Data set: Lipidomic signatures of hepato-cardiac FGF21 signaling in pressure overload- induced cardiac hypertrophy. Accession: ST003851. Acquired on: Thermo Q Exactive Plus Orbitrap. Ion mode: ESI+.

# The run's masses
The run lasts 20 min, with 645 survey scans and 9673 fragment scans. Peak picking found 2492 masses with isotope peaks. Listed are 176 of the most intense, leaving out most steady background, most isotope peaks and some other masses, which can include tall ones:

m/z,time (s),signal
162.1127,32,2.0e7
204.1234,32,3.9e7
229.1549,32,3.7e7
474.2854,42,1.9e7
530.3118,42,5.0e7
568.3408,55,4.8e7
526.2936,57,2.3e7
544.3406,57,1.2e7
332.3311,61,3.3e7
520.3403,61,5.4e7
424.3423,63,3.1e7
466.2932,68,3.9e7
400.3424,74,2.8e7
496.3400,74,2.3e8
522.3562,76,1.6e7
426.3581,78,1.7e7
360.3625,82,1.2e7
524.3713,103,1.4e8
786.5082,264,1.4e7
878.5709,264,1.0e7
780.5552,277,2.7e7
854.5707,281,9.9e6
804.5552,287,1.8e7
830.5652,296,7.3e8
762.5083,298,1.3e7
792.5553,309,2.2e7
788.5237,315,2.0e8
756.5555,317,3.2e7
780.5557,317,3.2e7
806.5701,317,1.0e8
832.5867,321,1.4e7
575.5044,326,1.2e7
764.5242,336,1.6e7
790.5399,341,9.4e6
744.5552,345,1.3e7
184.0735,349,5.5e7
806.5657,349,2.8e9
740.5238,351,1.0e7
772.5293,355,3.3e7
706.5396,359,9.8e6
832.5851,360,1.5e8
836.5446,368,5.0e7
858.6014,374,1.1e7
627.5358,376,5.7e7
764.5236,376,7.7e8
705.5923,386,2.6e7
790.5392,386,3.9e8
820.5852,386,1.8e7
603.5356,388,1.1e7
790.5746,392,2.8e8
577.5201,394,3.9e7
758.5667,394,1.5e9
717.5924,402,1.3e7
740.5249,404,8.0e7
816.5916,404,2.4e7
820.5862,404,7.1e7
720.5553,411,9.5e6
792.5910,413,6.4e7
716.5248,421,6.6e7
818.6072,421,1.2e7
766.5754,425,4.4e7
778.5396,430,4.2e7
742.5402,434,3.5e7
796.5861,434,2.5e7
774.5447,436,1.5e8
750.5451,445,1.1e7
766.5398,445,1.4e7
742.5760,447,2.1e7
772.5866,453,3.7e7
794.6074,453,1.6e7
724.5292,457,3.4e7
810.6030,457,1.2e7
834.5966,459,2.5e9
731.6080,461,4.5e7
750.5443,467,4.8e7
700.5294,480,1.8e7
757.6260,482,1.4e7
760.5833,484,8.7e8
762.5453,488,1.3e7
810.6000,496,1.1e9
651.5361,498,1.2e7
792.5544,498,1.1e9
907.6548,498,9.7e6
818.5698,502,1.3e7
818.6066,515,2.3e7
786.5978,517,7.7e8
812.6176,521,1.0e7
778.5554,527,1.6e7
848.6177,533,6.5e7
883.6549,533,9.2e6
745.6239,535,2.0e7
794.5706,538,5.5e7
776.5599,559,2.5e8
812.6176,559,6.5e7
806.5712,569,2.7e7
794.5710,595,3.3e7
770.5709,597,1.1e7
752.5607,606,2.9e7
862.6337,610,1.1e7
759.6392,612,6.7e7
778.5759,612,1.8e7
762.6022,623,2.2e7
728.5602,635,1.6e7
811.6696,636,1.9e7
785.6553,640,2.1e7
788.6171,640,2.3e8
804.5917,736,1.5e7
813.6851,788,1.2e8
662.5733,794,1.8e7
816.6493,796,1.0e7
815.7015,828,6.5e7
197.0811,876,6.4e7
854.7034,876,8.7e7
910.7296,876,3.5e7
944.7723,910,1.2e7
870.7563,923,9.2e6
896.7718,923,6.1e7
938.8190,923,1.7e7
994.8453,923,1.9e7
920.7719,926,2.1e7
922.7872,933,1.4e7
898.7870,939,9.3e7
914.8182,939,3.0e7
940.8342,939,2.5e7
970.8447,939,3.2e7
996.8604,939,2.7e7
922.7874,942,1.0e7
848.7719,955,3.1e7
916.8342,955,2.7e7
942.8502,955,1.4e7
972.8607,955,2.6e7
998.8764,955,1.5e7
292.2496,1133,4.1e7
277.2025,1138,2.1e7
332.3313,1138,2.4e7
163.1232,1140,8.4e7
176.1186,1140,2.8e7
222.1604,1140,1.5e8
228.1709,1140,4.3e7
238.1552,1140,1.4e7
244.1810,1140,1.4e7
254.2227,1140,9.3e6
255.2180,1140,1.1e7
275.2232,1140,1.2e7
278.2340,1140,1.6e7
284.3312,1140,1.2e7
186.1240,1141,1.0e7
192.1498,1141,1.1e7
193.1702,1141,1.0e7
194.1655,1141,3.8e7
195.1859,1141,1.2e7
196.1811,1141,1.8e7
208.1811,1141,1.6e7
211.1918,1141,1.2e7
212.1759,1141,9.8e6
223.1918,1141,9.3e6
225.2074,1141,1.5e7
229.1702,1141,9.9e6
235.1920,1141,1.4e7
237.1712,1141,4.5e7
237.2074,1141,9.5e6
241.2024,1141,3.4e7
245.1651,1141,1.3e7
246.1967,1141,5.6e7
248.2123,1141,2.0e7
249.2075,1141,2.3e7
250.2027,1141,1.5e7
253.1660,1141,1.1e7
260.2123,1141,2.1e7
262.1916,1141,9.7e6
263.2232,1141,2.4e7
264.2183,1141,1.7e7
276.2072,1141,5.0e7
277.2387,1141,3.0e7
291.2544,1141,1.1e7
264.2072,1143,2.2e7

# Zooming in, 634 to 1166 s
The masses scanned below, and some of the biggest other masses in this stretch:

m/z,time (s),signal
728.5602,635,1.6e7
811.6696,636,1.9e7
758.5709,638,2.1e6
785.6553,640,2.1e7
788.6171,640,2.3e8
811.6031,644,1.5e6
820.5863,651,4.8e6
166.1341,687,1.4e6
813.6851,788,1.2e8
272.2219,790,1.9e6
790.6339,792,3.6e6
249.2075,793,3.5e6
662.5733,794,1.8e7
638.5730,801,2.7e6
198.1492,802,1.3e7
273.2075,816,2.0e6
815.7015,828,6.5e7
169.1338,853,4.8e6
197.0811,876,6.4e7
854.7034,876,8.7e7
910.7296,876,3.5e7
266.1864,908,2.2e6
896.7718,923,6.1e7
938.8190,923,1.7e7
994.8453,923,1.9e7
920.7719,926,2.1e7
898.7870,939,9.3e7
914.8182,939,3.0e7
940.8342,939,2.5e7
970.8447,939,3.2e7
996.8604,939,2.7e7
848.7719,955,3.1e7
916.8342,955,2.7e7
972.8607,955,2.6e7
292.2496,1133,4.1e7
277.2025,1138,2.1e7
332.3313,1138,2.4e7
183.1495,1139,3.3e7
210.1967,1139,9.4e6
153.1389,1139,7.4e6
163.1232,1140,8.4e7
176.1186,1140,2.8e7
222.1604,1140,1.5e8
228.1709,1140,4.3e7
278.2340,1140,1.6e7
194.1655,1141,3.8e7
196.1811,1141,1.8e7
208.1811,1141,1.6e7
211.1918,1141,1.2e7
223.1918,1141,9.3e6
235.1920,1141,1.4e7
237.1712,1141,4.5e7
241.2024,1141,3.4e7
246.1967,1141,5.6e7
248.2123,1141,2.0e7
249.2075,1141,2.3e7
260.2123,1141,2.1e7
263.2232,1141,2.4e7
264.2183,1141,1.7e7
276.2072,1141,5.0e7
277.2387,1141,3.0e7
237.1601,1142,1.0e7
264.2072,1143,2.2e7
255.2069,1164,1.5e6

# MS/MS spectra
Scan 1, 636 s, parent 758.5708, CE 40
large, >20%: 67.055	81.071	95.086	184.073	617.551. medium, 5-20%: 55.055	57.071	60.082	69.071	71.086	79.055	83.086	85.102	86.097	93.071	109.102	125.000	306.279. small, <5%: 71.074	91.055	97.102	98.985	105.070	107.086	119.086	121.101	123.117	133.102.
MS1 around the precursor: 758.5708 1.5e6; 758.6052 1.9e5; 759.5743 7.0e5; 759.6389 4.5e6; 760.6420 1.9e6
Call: Ion formula C42H81NO8P+; adduct and structure open. Likely class: Glycerophospholipids.
Assigned peaks: m/z 125.000 C2H6O4P+ | m/z 109.102 C8H13+ | m/z 97.102 C7H13+ | m/z 95.086 C7H11+ | m/z 93.071 C7H9+ | m/z 91.055 C7H7+ | m/z 86.097 C5H12N+ | m/z 85.102 C6H13+ | m/z 83.086 C6H11+ | m/z 81.071 C6H9+ | m/z 79.055 C6H7+ | m/z 71.086 C5H11+ | m/z 69.071 C5H9+ | m/z 67.055 C5H7+ | m/z 60.082 C3H10N+ | m/z 57.071 C4H9+ | m/z 55.055 C4H7+

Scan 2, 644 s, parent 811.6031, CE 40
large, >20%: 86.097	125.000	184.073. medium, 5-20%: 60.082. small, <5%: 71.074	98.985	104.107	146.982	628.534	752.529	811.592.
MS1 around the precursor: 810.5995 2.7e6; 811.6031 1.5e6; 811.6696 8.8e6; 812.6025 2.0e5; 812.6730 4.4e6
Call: Likely the lipid PC 38:4 (C46H84NO8P, [M+H]+). The selected precursor is its M+1 isotope peak. The spectrum may be mixed.

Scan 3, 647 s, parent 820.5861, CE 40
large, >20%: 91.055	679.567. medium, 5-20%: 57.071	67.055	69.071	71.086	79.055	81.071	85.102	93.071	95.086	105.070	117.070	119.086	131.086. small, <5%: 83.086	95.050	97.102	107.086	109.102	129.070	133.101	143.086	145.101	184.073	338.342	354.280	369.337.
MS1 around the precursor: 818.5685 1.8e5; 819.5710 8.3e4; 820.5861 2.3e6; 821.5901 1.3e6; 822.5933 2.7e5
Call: phosphatidylethanolamine; PE 42:6; C47H82NO8P; [M+H]+. Sum composition; the individual chains are not resolved.
Assigned peaks: m/z 369.337 C23H45O3+ | m/z 131.086 C10H11+ | m/z 119.086 C9H11+ | m/z 117.070 C9H9+ | m/z 109.102 C8H13+ | m/z 105.070 C8H9+ | m/z 95.086 C7H11+ | m/z 93.071 C7H9+ | m/z 91.055 C7H7+ | m/z 85.102 C6H13+ | m/z 81.071 C6H9+ | m/z 79.055 C6H7+ | m/z 71.086 C5H11+ | m/z 69.071 C5H9+ | m/z 67.055 C5H7+ | m/z 57.071 C4H9+

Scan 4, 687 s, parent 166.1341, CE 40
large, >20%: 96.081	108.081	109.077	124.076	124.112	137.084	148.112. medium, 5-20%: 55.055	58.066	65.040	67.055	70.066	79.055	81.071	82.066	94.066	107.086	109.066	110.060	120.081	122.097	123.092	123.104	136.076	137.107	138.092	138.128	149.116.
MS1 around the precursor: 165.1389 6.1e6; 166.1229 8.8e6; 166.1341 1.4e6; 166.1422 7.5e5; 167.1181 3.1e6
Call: Likely formula C9H15N3 ([M+H]+, ion C9H16N3+). The spectrum may be mixed.
Assigned peaks: m/z 124.112 C8H14N+ | m/z 123.092 C7H11N2+ | m/z 109.077 C6H9N2+ | m/z 108.081 C7H10N+ | m/z 107.086 C8H11+ | m/z 96.081 C6H10N+ | m/z 94.066 C6H8N+ | m/z 82.066 C5H8N+ | m/z 81.071 C6H9+ | m/z 79.055 C6H7+ | m/z 70.066 C4H8N+ | m/z 67.055 C5H7+ | m/z 65.040 C5H5+ | m/z 58.066 C3H8N+ | m/z 55.055 C4H7+

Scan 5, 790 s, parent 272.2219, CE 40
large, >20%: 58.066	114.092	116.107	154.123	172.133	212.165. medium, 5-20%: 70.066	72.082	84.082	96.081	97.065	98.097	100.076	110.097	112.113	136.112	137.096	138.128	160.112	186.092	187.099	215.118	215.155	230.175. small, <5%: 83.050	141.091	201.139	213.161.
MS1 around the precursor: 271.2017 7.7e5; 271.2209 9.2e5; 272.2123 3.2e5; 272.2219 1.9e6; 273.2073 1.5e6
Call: Tentative composition C15H30NO3+. This spectrum alone may not be enough to confirm it.
Assigned peaks: m/z 172.133 C9H18NO2+ | m/z 154.123 C9H16NO+ | m/z 141.091 C8H13O2+ | m/z 138.128 C9H16N+ | m/z 137.096 C9H13O+ | m/z 136.112 C9H14N+ | m/z 116.107 C6H14NO+ | m/z 114.092 C6H12NO+ | m/z 112.113 C7H14N+ | m/z 110.097 C7H12N+ | m/z 100.076 C5H10NO+ | m/z 98.097 C6H12N+ | m/z 97.065 C6H9O+ | m/z 96.081 C6H10N+ | m/z 84.082 C5H10N+ | m/z 83.050 C5H7O+ | m/z 72.082 C4H10N+ | m/z 70.066 C4H8N+ | m/z 58.066 C3H8N+

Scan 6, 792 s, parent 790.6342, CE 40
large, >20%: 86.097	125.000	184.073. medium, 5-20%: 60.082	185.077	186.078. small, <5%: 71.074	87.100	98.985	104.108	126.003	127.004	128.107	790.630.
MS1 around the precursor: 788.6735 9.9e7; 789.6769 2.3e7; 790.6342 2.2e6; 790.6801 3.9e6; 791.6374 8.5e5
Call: Ion formula C44H89NO8P+; adduct and structure open. Likely class: Glycerophospholipids.
Assigned peaks: m/z 790.630 C44H89NO8P+ (precursor) | m/z 184.073 C5H15NO4P+ | m/z 125.000 C2H6O4P+ | m/z 98.985 H4O4P+ | m/z 86.097 C5H12N+ | m/z 60.082 C3H10N+

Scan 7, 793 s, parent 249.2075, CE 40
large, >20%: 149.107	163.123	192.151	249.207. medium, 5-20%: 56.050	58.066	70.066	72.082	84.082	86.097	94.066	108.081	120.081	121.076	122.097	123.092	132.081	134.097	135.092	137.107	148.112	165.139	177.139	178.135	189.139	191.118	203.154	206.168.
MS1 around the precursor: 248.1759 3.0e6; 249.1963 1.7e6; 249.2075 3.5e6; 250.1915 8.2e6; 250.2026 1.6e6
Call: Small ions: 165.139 C10H17N2+, 132.081 C9H10N+, 123.092 C7H11N2+, 121.076 C7H9N2+, 108.081 C7H10N+, 94.066 C6H8N+, 86.097 C5H12N+, 84.082 C5H10N+, 72.082 C4H10N+, 70.066 C4H8N+. The spectrum may be mixed.

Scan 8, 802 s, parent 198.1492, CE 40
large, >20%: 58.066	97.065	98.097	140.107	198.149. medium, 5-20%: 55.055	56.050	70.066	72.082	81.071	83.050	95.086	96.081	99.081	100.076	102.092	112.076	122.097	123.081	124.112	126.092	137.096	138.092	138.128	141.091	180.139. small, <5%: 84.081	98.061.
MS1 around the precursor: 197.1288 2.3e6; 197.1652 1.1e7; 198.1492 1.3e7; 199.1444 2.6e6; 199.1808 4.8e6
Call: Likely formula C11H19NO2 ([M+H]+, ion C11H20NO2+).
Assigned peaks: m/z 198.149 C11H20NO2+ (precursor) | m/z 180.139 C11H18NO+ | m/z 141.091 C8H13O2+ | m/z 140.107 C8H14NO+ | m/z 138.128 C9H16N+ | m/z 138.092 C8H12NO+ | m/z 137.096 C9H13O+ | m/z 126.092 C7H12NO+ | m/z 124.112 C8H14N+ | m/z 123.081 C8H11O+ | m/z 112.076 C6H10NO+ | m/z 102.092 C5H12NO+ | m/z 100.076 C5H10NO+ | m/z 99.081 C6H11O+ | m/z 98.097 C6H12N+ | m/z 98.061 C5H8NO+ | m/z 97.065 C6H9O+ | m/z 96.081 C6H10N+ | m/z 95.086 C7H11+ | m/z 84.081 C5H10N+ | m/z 83.050 C5H7O+ | m/z 81.071 C6H9+ | m/z 72.082 C4H10N+ | m/z 70.066 C4H8N+ | m/z 58.066 C3H8N+ | m/z 56.050 C3H6N+ | m/z 55.055 C4H7+

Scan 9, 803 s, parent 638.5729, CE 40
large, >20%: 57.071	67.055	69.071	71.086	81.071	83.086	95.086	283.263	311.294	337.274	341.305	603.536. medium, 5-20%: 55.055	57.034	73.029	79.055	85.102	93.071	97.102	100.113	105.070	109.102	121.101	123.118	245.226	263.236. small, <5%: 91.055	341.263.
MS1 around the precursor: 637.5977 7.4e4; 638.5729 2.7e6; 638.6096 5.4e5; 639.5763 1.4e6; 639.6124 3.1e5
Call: Lipid: DG 18:0_18:2 (C39H72O5, [M+NH4]+).
Assigned peaks: m/z 603.536 C39H71O4+ | m/z 123.118 C9H15+ | m/z 121.101 C9H13+ | m/z 109.102 C8H13+ | m/z 105.070 C8H9+ | m/z 100.113 C6H14N+ | m/z 97.102 C7H13+ | m/z 95.086 C7H11+ | m/z 93.071 C7H9+ | m/z 91.055 C7H7+ | m/z 85.102 C6H13+ | m/z 83.086 C6H11+ | m/z 81.071 C6H9+ | m/z 79.055 C6H7+ | m/z 73.029 C3H5O2+ | m/z 71.086 C5H11+ | m/z 69.071 C5H9+ | m/z 67.055 C5H7+ | m/z 57.071 C4H9+ | m/z 57.034 C3H5O+ | m/z 55.055 C4H7+

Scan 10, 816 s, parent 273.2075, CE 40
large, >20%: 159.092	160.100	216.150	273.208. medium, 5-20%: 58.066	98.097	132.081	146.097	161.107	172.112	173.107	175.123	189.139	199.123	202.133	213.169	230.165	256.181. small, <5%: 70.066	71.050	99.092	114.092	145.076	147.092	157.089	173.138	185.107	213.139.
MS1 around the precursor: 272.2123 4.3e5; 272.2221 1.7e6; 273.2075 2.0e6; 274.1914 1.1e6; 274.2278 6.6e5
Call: Small ions: 147.092 C9H11N2+, 146.097 C10H12N+, 132.081 C9H10N+, 99.092 C5H11N2+, 98.097 C6H12N+, 71.050 C4H7O+, 70.066 C4H8N+.

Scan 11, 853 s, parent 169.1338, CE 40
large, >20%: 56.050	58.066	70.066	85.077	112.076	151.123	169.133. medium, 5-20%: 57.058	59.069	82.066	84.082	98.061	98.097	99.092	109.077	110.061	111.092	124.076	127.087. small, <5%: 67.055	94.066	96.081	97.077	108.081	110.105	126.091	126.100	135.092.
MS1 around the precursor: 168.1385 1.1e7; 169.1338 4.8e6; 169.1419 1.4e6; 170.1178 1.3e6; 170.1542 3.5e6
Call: Precursor loses H2O to 151.123, C2H7N to 124.076, C3H9N to 110.061. Small ions: 112.076 C6H10NO+, 111.092 C6H11N2+, 110.061 C6H8NO+, 109.077 C6H9N2+, 99.092 C5H11N2+, 98.097 C6H12N+, 98.061 C5H8NO+, 85.077 C4H9N2+, 84.082 C5H10N+, 82.066 C5H8N+, 70.066 C4H8N+.

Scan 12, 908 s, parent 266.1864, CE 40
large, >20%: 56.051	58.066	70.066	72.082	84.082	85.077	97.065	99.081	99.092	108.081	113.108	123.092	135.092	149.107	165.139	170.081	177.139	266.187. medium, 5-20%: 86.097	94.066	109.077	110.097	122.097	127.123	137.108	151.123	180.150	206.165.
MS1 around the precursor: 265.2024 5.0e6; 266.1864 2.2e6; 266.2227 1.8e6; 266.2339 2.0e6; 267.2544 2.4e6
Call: Precursor loses C2H4O2 to 206.165. Small ions: 137.108 C8H13N2+, 127.123 C7H15N2+, 123.092 C7H11N2+, 113.108 C6H13N2+, 110.097 C7H12N+, 109.077 C6H9N2+, 108.081 C7H10N+, 99.092 C5H11N2+, 99.081 C6H11O+, 97.065 C6H9O+, 94.066 C6H8N+, 86.097 C5H12N+, 85.077 C4H9N2+, 84.082 C5H10N+, 72.082 C4H10N+, 70.066 C4H8N+. The spectrum may be mixed.

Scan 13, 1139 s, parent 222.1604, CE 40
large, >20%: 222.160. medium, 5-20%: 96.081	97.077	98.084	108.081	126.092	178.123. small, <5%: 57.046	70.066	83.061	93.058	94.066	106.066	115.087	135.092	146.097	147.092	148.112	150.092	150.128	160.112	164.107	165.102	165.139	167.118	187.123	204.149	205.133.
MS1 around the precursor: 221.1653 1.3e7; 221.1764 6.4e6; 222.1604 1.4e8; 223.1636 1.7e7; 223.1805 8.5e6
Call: Tentative composition C12H20N3O+.
Assigned peaks: m/z 222.160 C12H20N3O+ (precursor) | m/z 178.123 C11H16NO+ | m/z 165.139 C10H17N2+ | m/z 160.112 C11H14N+ | m/z 150.128 C10H16N+ | m/z 150.092 C9H12NO+ | m/z 146.097 C10H12N+ | m/z 126.092 C7H12NO+ | m/z 115.087 C5H11N2O+ | m/z 108.081 C7H10N+ | m/z 106.066 C7H8N+ | m/z 97.077 C5H9N2+ | m/z 96.081 C6H10N+ | m/z 94.066 C6H8N+ | m/z 93.058 C6H7N+• | m/z 83.061 C4H7N2+ | m/z 70.066 C4H8N+ | m/z 57.046 C2H5N2+

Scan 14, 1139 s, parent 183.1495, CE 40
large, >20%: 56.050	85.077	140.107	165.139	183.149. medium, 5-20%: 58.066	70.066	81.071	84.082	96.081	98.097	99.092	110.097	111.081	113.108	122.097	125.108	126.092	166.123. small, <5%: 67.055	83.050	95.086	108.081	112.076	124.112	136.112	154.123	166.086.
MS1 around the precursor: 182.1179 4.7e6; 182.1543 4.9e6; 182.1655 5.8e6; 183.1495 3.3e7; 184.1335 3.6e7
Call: Ion formula C10H19N2O+; adduct and structure open.
Assigned peaks: m/z 183.149 C10H19N2O+ (precursor) | m/z 166.123 C10H16NO+ | m/z 165.139 C10H17N2+ | m/z 154.123 C9H16NO+ | m/z 140.107 C8H14NO+ | m/z 136.112 C9H14N+ | m/z 126.092 C7H12NO+ | m/z 125.108 C7H13N2+ | m/z 124.112 C8H14N+ | m/z 113.108 C6H13N2+ | m/z 112.076 C6H10NO+ | m/z 111.081 C7H11O+ | m/z 110.097 C7H12N+ | m/z 108.081 C7H10N+ | m/z 99.092 C5H11N2+ | m/z 98.097 C6H12N+ | m/z 96.081 C6H10N+ | m/z 95.086 C7H11+ | m/z 85.077 C4H9N2+ | m/z 84.082 C5H10N+ | m/z 83.050 C5H7O+ | m/z 81.071 C6H9+ | m/z 70.066 C4H8N+ | m/z 67.055 C5H7+ | m/z 58.066 C3H8N+ | m/z 56.050 C3H6N+

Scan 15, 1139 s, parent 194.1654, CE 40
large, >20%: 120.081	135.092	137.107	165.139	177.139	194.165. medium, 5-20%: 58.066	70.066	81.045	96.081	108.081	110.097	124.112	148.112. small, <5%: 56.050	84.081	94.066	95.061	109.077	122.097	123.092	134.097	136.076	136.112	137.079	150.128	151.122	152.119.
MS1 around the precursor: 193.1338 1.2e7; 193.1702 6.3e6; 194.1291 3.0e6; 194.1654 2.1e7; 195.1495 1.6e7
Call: Ion formula C11H20N3+; adduct and structure open.
Assigned peaks: m/z 194.165 C11H20N3+ (precursor) | m/z 177.139 C11H17N2+ | m/z 165.139 C10H17N2+ | m/z 148.112 C10H14N+ | m/z 137.107 C8H13N2+ | m/z 136.112 C9H14N+ | m/z 124.112 C8H14N+ | m/z 110.097 C7H12N+ | m/z 108.081 C7H10N+ | m/z 96.081 C6H10N+ | m/z 81.045 C4H5N2+ | m/z 70.066 C4H8N+ | m/z 58.066 C3H8N+

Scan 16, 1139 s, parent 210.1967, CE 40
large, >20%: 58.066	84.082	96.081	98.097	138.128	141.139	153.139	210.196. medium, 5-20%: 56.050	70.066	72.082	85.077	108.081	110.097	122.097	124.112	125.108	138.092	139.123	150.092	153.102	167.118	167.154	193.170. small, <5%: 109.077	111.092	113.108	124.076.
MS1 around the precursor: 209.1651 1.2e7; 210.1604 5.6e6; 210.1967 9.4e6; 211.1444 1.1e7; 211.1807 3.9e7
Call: Ion formula C12H24N3+; adduct and structure open.
Assigned peaks: m/z 210.196 C12H24N3+ (precursor) | m/z 193.170 C12H21N2+ | m/z 167.154 C10H19N2+ | m/z 153.139 C9H17N2+ | m/z 141.139 C8H17N2+ | m/z 139.123 C8H15N2+ | m/z 138.128 C9H16N+ | m/z 125.108 C7H13N2+ | m/z 124.112 C8H14N+ | m/z 113.108 C6H13N2+ | m/z 111.092 C6H11N2+ | m/z 110.097 C7H12N+ | m/z 109.077 C6H9N2+ | m/z 108.081 C7H10N+ | m/z 98.097 C6H12N+ | m/z 96.081 C6H10N+ | m/z 85.077 C4H9N2+ | m/z 84.082 C5H10N+ | m/z 72.082 C4H10N+ | m/z 70.066 C4H8N+ | m/z 58.066 C3H8N+ | m/z 56.050 C3H6N+

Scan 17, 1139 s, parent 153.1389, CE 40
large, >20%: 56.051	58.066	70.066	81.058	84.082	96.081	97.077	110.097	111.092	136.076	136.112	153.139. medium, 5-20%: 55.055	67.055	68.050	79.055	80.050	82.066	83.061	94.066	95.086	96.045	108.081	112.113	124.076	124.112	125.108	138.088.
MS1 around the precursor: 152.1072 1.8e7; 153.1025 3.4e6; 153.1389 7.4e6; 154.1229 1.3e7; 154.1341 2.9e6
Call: Ion formula C9H17N2+; adduct and structure open.
Assigned peaks: m/z 153.139 C9H17N2+ (precursor) | m/z 136.112 C9H14N+ | m/z 125.108 C7H13N2+ | m/z 124.112 C8H14N+ | m/z 112.113 C7H14N+ | m/z 111.092 C6H11N2+ | m/z 110.097 C7H12N+ | m/z 108.081 C7H10N+ | m/z 97.077 C5H9N2+ | m/z 96.081 C6H10N+ | m/z 95.086 C7H11+ | m/z 94.066 C6H8N+ | m/z 84.082 C5H10N+ | m/z 82.066 C5H8N+ | m/z 80.050 C5H6N+ | m/z 79.055 C6H7+ | m/z 70.066 C4H8N+ | m/z 68.050 C4H6N+ | m/z 67.055 C5H7+ | m/z 58.066 C3H8N+ | m/z 56.051 C3H6N+ | m/z 55.055 C4H7+

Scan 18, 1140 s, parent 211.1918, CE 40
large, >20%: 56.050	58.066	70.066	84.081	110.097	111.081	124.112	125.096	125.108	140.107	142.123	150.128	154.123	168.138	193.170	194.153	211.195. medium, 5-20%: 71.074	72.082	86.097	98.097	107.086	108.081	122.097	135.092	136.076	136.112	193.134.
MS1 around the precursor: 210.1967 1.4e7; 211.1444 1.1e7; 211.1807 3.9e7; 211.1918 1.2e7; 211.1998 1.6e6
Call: Ion formula C11H23N4+; adduct and structure open. This ion alone may not settle the call.
Assigned peaks: m/z 211.195 C11H23N4+ (precursor) | m/z 150.128 C10H16N+ | m/z 136.112 C9H14N+ | m/z 125.108 C7H13N2+ | m/z 124.112 C8H14N+ | m/z 110.097 C7H12N+ | m/z 108.081 C7H10N+ | m/z 107.086 C8H11+ | m/z 98.097 C6H12N+ | m/z 86.097 C5H12N+ | m/z 84.081 C5H10N+ | m/z 72.082 C4H10N+ | m/z 70.066 C4H8N+ | m/z 58.066 C3H8N+ | m/z 56.050 C3H6N+

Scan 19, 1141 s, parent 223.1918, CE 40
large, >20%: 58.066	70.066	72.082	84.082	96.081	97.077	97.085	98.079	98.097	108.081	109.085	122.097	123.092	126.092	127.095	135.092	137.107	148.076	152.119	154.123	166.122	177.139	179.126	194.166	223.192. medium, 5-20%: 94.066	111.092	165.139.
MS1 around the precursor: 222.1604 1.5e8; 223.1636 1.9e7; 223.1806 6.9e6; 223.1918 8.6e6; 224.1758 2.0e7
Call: Ion formula C12H23N4+; adduct and structure open. This ion alone may not settle the call.
Assigned peaks: m/z 223.192 C12H23N4+ (precursor) | m/z 194.166 C11H20N3+ | m/z 177.139 C11H17N2+ | m/z 166.122 C8H14N4+• | m/z 165.139 C10H17N2+ | m/z 152.119 C8H14N3+ | m/z 137.107 C8H13N2+ | m/z 123.092 C7H11N2+ | m/z 111.092 C6H11N2+ | m/z 108.081 C7H10N+ | m/z 98.097 C6H12N+ | m/z 97.077 C5H9N2+ | m/z 96.081 C6H10N+ | m/z 94.066 C6H8N+ | m/z 84.082 C5H10N+ | m/z 72.082 C4H10N+ | m/z 70.066 C4H8N+ | m/z 58.066 C3H8N+

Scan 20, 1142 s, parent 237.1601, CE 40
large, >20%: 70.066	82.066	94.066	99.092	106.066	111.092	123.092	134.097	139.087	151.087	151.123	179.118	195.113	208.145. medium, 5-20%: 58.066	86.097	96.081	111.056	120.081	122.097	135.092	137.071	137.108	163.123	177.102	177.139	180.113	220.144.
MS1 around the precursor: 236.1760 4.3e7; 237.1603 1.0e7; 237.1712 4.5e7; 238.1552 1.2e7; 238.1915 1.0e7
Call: Ion formula C13H21N2O2+; adduct and structure open. This ion alone may not settle the call.
Assigned peaks: m/z 179.118 C10H15N2O+ | m/z 177.139 C11H17N2+ | m/z 177.102 C10H13N2O+ | m/z 163.123 C10H15N2+ | m/z 151.123 C9H15N2+ | m/z 151.087 C8H11N2O+ | m/z 139.087 C7H11N2O+ | m/z 137.108 C8H13N2+ | m/z 137.071 C7H9N2O+ | m/z 123.092 C7H11N2+ | m/z 111.092 C6H11N2+ | m/z 111.056 C5H7N2O+ | m/z 106.066 C7H8N+ | m/z 99.092 C5H11N2+ | m/z 96.081 C6H10N+ | m/z 94.066 C6H8N+ | m/z 86.097 C5H12N+ | m/z 82.066 C5H8N+ | m/z 70.066 C4H8N+ | m/z 58.066 C3H8N+

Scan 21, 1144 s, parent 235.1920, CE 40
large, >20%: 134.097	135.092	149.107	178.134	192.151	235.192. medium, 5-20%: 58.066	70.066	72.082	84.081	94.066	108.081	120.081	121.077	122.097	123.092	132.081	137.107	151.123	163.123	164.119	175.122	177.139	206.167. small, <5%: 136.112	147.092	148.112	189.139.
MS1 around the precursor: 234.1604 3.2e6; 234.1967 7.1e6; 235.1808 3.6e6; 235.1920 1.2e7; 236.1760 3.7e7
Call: Ion formula C13H23N4+; adduct and structure open. This ion alone may not settle the call.
Assigned peaks: m/z 235.192 C13H23N4+ (precursor) | m/z 206.167 C12H20N3+ | m/z 192.151 C11H18N3+ | m/z 178.134 C10H16N3+ | m/z 177.139 C11H17N2+ | m/z 164.119 C9H14N3+ | m/z 151.123 C9H15N2+ | m/z 149.107 C9H13N2+ | m/z 148.112 C10H14N+ | m/z 147.092 C9H11N2+ | m/z 137.107 C8H13N2+ | m/z 136.112 C9H14N+ | m/z 132.081 C9H10N+ | m/z 123.092 C7H11N2+ | m/z 121.077 C7H9N2+ | m/z 108.081 C7H10N+ | m/z 94.066 C6H8N+ | m/z 84.081 C5H10N+ | m/z 72.082 C4H10N+ | m/z 70.066 C4H8N+ | m/z 58.066 C3H8N+

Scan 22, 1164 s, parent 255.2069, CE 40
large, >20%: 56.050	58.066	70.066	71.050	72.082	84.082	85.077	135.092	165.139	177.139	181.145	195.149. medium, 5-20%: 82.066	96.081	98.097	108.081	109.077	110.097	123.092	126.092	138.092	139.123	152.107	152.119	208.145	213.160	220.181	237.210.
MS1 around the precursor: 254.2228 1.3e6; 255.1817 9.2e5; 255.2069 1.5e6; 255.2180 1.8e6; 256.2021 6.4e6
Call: Ion formula C14H27N2O2+; adduct and structure open. This ion alone may not settle the call.
Assigned peaks: m/z 177.139 C11H17N2+ | m/z 165.139 C10H17N2+ | m/z 152.107 C9H14NO+ | m/z 139.123 C8H15N2+ | m/z 138.092 C8H12NO+ | m/z 126.092 C7H12NO+ | m/z 123.092 C7H11N2+ | m/z 110.097 C7H12N+ | m/z 109.077 C6H9N2+ | m/z 108.081 C7H10N+ | m/z 98.097 C6H12N+ | m/z 96.081 C6H10N+ | m/z 85.077 C4H9N2+ | m/z 84.082 C5H10N+ | m/z 82.066 C5H8N+ | m/z 72.082 C4H10N+ | m/z 71.050 C4H7O+ | m/z 70.066 C4H8N+ | m/z 58.066 C3H8N+ | m/z 56.050 C3H6N+

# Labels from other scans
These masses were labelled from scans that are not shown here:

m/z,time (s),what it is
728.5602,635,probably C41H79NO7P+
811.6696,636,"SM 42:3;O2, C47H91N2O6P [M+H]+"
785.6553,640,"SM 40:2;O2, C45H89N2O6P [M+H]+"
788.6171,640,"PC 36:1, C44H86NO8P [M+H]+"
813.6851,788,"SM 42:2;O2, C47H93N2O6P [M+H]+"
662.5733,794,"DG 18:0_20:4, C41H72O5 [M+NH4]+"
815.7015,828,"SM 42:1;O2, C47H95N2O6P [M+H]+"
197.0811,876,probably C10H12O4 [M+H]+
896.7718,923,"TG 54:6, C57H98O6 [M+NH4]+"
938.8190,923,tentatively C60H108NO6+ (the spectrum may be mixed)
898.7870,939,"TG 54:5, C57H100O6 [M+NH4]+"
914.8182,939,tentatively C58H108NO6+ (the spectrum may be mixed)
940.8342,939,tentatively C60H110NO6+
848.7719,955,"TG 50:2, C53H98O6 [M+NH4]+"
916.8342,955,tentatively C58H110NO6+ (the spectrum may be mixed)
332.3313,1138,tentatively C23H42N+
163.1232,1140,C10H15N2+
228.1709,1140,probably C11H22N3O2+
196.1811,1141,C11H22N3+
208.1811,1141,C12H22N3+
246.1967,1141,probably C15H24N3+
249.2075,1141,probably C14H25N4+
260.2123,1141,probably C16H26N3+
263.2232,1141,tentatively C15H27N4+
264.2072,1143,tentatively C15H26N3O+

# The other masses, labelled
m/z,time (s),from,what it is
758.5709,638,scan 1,C42H81NO8P+
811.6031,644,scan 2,perhaps an isotope peak of C46H85NO8P+
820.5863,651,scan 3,"PE 42:6, C47H82NO8P [M+H]+"
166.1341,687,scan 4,probably C9H15N3 [M+H]+ (the spectrum may be mixed)
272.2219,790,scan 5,tentatively C15H30NO3+
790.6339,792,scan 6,C44H89NO8P+
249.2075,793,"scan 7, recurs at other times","not assigned (perhaps background, or a peak's tail)"
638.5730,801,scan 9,"DG 18:0_18:2, C39H72O5 [M+NH4]+"
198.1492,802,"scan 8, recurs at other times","probably C11H19NO2 [M+H]+ (perhaps background, or a peak's tail)"
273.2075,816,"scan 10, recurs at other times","not assigned (perhaps background, or a peak's tail)"
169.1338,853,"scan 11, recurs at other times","not assigned (perhaps background, or a peak's tail)"
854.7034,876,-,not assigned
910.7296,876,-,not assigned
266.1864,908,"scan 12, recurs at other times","not assigned (perhaps background, or a peak's tail)"
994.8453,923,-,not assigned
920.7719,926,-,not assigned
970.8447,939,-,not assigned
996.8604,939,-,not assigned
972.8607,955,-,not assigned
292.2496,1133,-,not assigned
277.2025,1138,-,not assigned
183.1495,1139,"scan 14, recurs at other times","C10H19N2O+ (perhaps background, or a peak's tail)"
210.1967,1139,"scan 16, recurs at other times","C12H24N3+ (perhaps background, or a peak's tail)"
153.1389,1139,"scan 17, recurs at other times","C9H17N2+ (perhaps background, or a peak's tail)"
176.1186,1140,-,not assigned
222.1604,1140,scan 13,tentatively C12H20N3O+
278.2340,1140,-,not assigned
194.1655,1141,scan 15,C11H20N3+
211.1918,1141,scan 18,probably C11H23N4+
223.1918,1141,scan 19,probably C12H23N4+
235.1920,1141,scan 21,probably C13H23N4+
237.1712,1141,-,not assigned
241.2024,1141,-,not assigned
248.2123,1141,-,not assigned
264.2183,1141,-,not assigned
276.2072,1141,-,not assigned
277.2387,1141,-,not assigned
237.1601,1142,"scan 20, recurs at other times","probably C13H21N2O2+ (perhaps background, or a peak's tail)"
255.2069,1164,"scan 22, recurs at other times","probably C14H27N2O2+ (perhaps background, or a peak's tail)"